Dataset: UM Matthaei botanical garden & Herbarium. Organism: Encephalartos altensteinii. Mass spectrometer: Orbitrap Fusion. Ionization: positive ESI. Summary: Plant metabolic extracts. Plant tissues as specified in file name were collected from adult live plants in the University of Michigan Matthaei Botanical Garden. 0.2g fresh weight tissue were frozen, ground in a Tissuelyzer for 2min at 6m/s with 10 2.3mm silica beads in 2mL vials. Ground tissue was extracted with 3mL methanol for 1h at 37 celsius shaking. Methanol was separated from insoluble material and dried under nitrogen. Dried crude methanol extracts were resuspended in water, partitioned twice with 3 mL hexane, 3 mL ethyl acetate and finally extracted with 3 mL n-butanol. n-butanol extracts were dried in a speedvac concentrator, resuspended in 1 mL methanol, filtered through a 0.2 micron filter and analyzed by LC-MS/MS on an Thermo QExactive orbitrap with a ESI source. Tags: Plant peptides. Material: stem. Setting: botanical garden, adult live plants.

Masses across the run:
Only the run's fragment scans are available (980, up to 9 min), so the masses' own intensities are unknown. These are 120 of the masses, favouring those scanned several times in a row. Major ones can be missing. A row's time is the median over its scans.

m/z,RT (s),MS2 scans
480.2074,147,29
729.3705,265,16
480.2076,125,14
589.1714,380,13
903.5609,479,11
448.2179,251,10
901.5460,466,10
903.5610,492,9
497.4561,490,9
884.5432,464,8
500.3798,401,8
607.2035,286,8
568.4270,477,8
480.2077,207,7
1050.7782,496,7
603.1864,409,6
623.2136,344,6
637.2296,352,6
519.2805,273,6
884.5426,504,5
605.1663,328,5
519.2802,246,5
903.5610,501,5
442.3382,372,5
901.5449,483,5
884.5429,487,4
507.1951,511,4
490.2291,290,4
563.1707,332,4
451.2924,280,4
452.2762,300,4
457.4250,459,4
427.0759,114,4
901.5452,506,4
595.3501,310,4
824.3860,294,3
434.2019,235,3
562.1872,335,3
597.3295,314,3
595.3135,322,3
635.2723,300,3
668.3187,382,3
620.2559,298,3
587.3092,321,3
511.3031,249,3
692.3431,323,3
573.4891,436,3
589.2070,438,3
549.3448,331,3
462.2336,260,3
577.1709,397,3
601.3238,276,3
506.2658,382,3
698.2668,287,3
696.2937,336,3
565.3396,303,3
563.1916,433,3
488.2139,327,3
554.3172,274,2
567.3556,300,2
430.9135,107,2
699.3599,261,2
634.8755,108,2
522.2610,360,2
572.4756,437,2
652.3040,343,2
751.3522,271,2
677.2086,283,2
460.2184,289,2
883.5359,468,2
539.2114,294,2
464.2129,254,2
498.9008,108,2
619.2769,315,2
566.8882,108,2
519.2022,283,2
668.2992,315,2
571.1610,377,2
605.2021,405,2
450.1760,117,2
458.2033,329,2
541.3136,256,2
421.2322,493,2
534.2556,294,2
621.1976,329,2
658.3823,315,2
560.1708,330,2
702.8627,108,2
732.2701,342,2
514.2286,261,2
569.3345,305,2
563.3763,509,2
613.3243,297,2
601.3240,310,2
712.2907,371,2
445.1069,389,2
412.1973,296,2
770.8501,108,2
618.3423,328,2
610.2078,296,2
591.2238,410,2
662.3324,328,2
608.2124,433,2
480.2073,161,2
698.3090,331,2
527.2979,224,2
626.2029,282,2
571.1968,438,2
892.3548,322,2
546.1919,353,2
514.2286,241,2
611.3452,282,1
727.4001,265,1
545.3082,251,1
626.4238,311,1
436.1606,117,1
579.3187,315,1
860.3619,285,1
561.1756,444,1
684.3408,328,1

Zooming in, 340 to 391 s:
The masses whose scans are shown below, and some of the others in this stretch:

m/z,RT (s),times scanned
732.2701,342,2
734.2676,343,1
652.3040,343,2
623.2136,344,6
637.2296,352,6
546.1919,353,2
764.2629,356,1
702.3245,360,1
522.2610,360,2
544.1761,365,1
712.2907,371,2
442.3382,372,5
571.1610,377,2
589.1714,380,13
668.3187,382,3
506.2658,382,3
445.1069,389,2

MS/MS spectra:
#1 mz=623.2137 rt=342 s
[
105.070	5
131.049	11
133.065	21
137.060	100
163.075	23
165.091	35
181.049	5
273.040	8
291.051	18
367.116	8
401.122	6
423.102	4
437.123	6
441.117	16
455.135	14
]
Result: Low-mass fragments fit 105.070 C8H9+. Candidate ion formulas, none certain: C33H35O12+, score 0.38.

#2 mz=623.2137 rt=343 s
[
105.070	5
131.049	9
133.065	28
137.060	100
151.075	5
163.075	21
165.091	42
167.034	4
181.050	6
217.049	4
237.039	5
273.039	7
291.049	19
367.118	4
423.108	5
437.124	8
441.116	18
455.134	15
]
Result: Candidate ion formulas, none certain: C33H35O12+, score 0.77; C30H41O10P2+, score 0.14. Top candidate: [M+H]+ of C33H34O12. If C33H35O12+: fragments: 455.134 C24H23O9+, 441.116 C23H21O9+, 437.124 C24H21O8+, 423.108 C23H19O8+, 367.118 C21H19O6+, 291.049 C14H11O7+, 273.039 C14H9O6+, 237.039 C11H9O6+, 217.049 C12H9O4+, 181.050 C9H9O4+, 167.034 C8H7O4+, 165.091 C10H13O2+, 163.075 C10H11O2+, 151.075 C9H11O2+, 137.060 C8H9O2+, 133.065 C9H9O+, 131.049 C9H7O+, 105.070 C8H9+.

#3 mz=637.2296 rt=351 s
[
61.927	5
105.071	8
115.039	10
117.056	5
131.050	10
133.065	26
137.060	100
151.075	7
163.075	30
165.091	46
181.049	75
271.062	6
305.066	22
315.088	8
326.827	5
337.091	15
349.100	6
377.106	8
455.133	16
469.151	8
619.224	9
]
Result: Tentative composition C33H34N4NaO8+. Another ion of the same compound would help confirm this. (p = 0.71).
Annotated peaks:
- 105.071: C8H9+
- 115.039: C5H7O3+
- 131.050: C9H7O+
- 133.065: C9H9O+
- 137.060: C8H9O2+
- 151.075: C9H11O2+
- 163.075: C10H11O2+
- 165.091: C10H13O2+
- 377.106: C14H18N4NaO7+

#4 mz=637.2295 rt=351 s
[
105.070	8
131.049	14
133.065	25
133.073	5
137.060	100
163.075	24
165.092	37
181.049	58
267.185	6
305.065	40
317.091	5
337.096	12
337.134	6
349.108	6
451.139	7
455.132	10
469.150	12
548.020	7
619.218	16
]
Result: Tentative composition C32H38NaO12+. This scan alone may not settle the call. (p = 0.70).
Ranked candidates for C32H38O12 [M+Na]+:
- 0.17 buddlenol C, COc1cc(C(O)C(CO)Oc2c(OC)cc(C3OCC4C(c5cc(OC)c(O)c(OC)c5)OCC34)cc2OC)ccc1O
- 0.04 COc1cc(C2OCC3C(c4cc(OC)c(OC(CO)C(O)c5cccc(O)c5OC)c(OC)c4)OCC23)cc(OC)c1O
- 0.79 other
Annotated peaks:
- 105.070: C8H9+
- 131.049: C9H7O+
- 133.065: C9H9O+
- 137.060: C8H9O2+
- 163.075: C10H11O2+
- 165.092: C10H13O2+
- 181.049: C9H9O4+
- 305.065: C15H13O7+
- 349.108: C21H17O5+
- 451.139: C25H23O8+ (loss of C7H15NaO4)
- 469.150: C25H25O9+ (loss of C7H13NaO3)
- 619.218: C32H36NaO11+ (loss of H2O)

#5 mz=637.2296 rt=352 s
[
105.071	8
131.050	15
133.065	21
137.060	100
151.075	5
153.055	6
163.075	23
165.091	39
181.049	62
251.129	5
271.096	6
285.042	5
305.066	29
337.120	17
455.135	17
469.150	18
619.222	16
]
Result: Tentative composition C33H34N4NaO8+. Another ion of the same compound would help confirm this. (p = 0.53).
Annotated peaks:
- 105.071: C8H9+
- 131.050: C9H7O+
- 133.065: C9H9O+
- 137.060: C8H9O2+
- 151.075: C9H11O2+
- 153.055: C8H9O3+
- 163.075: C10H11O2+
- 165.091: C10H13O2+

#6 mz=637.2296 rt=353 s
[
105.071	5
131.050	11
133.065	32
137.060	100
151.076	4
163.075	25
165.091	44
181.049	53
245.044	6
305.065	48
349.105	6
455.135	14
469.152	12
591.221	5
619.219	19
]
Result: Tentative composition C33H34N4NaO8+. Another ion of the same compound would help confirm this. (p = 0.51).
Annotated peaks:
- 105.071: C8H9+
- 131.050: C9H7O+
- 133.065: C9H9O+
- 137.060: C8H9O2+
- 151.076: C9H11O2+
- 163.075: C10H11O2+
- 165.091: C10H13O2+
- 591.221: C32H32N4NaO6+ (loss of CH2O2)
- 619.219: C33H32N4NaO7+ (loss of H2O)

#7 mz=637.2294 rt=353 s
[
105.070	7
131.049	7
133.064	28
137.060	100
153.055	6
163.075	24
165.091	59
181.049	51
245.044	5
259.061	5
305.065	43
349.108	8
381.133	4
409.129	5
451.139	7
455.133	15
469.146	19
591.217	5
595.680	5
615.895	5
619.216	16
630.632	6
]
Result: Likely formula C32H38O12 ([M+Na]+, ion C32H38NaO12+). This scan alone may not settle the call. (p = 0.71).
Ranked candidates for C32H38O12 [M+Na]+:
- 0.17 buddlenol C, COc1cc(C(O)C(CO)Oc2c(OC)cc(C3OCC4C(c5cc(OC)c(O)c(OC)c5)OCC34)cc2OC)ccc1O
- 0.04 COc1cc(C2OCC3C(c4cc(OC)c(OC(CO)C(O)c5cccc(O)c5OC)c(OC)c4)OCC23)cc(OC)c1O
- 0.79 other
Annotated peaks:
- 105.070: C8H9+
- 131.049: C9H7O+
- 133.064: C9H9O+
- 137.060: C8H9O2+
- 153.055: C8H9O3+
- 163.075: C10H11O2+
- 165.091: C10H13O2+
- 181.049: C9H9O4+
- 245.044: C13H9O5+
- 259.061: C14H11O5+
- 349.108: C21H17O5+
- 409.129: C23H21O7+
- 469.146: C23H26NaO9+ (loss of C9H12O3)
- 619.216: C32H36NaO11+ (loss of H2O)

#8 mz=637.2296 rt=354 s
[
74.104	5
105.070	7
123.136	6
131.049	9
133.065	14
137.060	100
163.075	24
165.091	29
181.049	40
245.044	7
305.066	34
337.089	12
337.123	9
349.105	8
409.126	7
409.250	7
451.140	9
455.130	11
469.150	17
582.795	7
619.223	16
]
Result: Candidate ion formulas, none certain: C29H35F2N4O10+, score 0.80; C35H33N4O8+, score 0.13. Top candidate: [M+H]+ of C29H34F2N4O10. If C29H35F2N4O10+: fragment formulas: 619.223 C29H33F2N4O9+, 181.049 C9H9O4+, 165.091 C10H13O2+, 163.075 C10H11O2+, 137.060 C8H9O2+, 133.065 C9H9O+, 131.049 C9H7O+.

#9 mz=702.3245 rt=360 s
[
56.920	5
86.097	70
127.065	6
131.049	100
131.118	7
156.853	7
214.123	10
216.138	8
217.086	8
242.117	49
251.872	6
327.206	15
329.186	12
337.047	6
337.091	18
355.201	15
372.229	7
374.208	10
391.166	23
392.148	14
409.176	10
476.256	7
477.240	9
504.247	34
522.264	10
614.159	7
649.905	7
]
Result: Neutral losses: C6H12O6 to 522.264. Low-mass fragments fit 86.097 C5H12N+. Often a marker: 86.097 (leucine or isoleucine immonium); isomers are possible.

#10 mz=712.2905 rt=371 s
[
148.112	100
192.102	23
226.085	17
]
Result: Low-mass fragments fit 148.112 C10H14N+. Candidate ion formulas, none certain: C28H52NNaO16P+, score 0.20.

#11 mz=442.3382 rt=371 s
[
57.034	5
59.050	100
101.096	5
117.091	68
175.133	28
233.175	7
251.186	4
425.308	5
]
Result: [M+NH4]+ of C21H44O8, probably PPG (7), CC(O)COC(C)COC(C)COC(C)COC(C)COC(C)COC(C)CO. (p = 0.86). Class: Organooxygen compounds.
Ranked candidates for C21H44O8 [M+NH4]+:
- 0.86 PPG (7), CC(O)COC(C)COC(C)COC(C)COC(C)COC(C)COC(C)CO
- 0.03 CC(O)COCC(C)OCC(C)OCC(C)OCC(C)OCC(C)OCC(C)O
- 0.11 other
Annotated peaks:
- 57.034: C3H5O+
- 59.050: C3H7O+
- 101.096: C6H13O+
- 117.091: C6H13O2+
- 175.133: C9H19O3+
- 233.175: C12H25O4+
- 251.186: C12H27O5+ (loss of C9H21NO3)

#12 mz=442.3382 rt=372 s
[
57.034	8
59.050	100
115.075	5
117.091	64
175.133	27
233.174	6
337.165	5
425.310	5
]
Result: [M+NH4]+ of C21H44O8, probably PPG (7), CC(O)COC(C)COC(C)COC(C)COC(C)COC(C)COC(C)CO. (p = 0.86). Class: Organooxygen compounds.
Ranked candidates for C21H44O8 [M+NH4]+:
- 0.86 PPG (7), CC(O)COC(C)COC(C)COC(C)COC(C)COC(C)COC(C)CO
- 0.03 CC(O)COCC(C)OCC(C)OCC(C)OCC(C)OCC(C)OCC(C)O
- 0.11 other
Annotated peaks:
- 57.034: C3H5O+
- 59.050: C3H7O+
- 115.075: C6H11O2+
- 117.091: C6H13O2+
- 175.133: C9H19O3+
- 233.174: C12H25O4+
- 425.310: C21H45O8+ (loss of NH3)

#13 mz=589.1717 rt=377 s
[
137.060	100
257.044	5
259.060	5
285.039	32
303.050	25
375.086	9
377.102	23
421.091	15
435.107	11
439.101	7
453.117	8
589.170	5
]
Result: Tentative composition C32H29O11+. (p = 0.51).
Annotated peaks:
- 137.060: C8H9O2+
- 257.044: C14H9O5+
- 259.060: C14H11O5+
- 285.039: C15H9O6+
- 303.050: C15H11O7+
- 375.086: C22H15O6+
- 377.102: C22H17O6+
- 421.091: C23H17O8+ (loss of C9H12O3)
- 435.107: C24H19O8+ (loss of C8H10O3)
- 439.101: C23H19O9+ (loss of C9H10O2)
- 453.117: C24H21O9+ (loss of C8H8O2)
- 589.170: C32H29O11+ precursor

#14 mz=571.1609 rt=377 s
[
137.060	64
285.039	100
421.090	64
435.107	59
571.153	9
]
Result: Candidate ion formulas, none certain: C32H27O10+, score 0.68. Top candidate: [M+H]+ of C32H26O10. If C32H27O10+: peaks explained: 435.107 C24H19O8+, 421.090 C23H17O8+, 285.039 C15H9O6+, 137.060 C8H9O2+.

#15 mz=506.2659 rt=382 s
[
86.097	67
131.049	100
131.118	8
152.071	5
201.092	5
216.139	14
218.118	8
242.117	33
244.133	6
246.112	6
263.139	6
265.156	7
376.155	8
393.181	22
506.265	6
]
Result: Likely formula C29H35N3O5 ([M+H]+, ion C29H36N3O5+). (p = 0.91). Class: Carboxylic acids and derivatives.
Annotated peaks:
- 86.097: C5H12N+
- 131.049: C9H7O+
- 131.118: C6H15N2O+
- 152.071: C8H10NO2+
- 201.092: C13H13O2+
- 216.139: C14H18NO+
- 218.118: C13H16NO2+
- 242.117: C15H16NO2+
- 244.133: C15H18NO2+
- 246.112: C14H16NO3+
- 263.139: C14H19N2O3+
- 265.156: C14H21N2O3+
- 376.155: C23H22NO4+ (loss of C6H14N2O)
- 393.181: C23H25N2O4+ (loss of C6H11NO)
- 506.265: C29H36N3O5+ precursor

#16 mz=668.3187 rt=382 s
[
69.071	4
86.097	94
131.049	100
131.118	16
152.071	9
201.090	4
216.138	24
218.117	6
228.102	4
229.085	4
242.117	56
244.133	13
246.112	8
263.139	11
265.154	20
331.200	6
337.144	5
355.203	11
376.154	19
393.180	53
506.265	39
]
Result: Neutral losses: C6H10O5 to 506.265. Low-mass fragments fit 86.097 C5H12N+. Often a marker: 86.097 (leucine or isoleucine immonium); isomers are possible.

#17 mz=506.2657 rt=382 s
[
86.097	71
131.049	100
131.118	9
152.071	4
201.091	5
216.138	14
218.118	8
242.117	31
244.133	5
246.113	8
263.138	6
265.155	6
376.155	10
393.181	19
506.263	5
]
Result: Likely formula C29H35N3O5 ([M+H]+, ion C29H36N3O5+). (p = 0.91). Class: Carboxylic acids and derivatives.
Annotated peaks:
- 86.097: C5H12N+
- 131.049: C9H7O+
- 131.118: C6H15N2O+
- 152.071: C8H10NO2+
- 201.091: C13H13O2+
- 216.138: C14H18NO+
- 218.118: C13H16NO2+
- 242.117: C15H16NO2+
- 244.133: C15H18NO2+
- 246.113: C14H16NO3+
- 263.138: C14H19N2O3+
- 265.155: C14H21N2O3+
- 376.155: C23H22NO4+ (loss of C6H14N2O)
- 393.181: C23H25N2O4+ (loss of C6H11NO)
- 506.263: C29H36N3O5+ precursor

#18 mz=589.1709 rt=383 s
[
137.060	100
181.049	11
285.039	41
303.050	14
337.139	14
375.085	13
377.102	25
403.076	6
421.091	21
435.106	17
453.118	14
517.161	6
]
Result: Tentative composition C32H29O11+. (p = 0.51).
Annotated peaks:
- 137.060: C8H9O2+
- 181.049: C9H9O4+
- 285.039: C15H9O6+
- 303.050: C15H11O7+
- 375.085: C22H15O6+
- 377.102: C22H17O6+
- 421.091: C23H17O8+ (loss of C9H12O3)
- 435.106: C24H19O8+ (loss of C8H10O3)
- 453.118: C24H21O9+ (loss of C8H8O2)

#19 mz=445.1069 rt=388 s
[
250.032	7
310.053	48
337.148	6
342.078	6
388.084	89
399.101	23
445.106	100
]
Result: Neutral losses: CH2O2 to 399.101. Candidate ion formulas, none certain: C21H21N2O7S+, score 0.66. Top candidate: [M+H]+ of C21H20N2O7S. If C21H21N2O7S+: fragment formulas: 399.101 C20H19N2O5S+, 388.084 C19H18NO6S+, 342.078 C18H16NO4S+, 310.053 C17H12NO3S+, 250.032 C15H8NOS+.

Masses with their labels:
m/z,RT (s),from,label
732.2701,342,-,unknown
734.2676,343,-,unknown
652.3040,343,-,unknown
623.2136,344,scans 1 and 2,unknown
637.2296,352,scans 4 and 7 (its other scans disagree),probably C32H38O12 [M+Na]+
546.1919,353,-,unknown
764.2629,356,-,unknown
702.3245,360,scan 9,unknown
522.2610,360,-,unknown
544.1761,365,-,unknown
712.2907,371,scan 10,unknown
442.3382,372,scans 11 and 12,"likely PPG (7), C21H44O8 [M+NH4]+, usually a lab contaminant"
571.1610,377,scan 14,unknown
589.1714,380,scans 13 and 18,tentatively C32H29O11+
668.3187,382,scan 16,unknown
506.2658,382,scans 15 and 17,probably C29H35N3O5 [M+H]+
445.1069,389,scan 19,unknown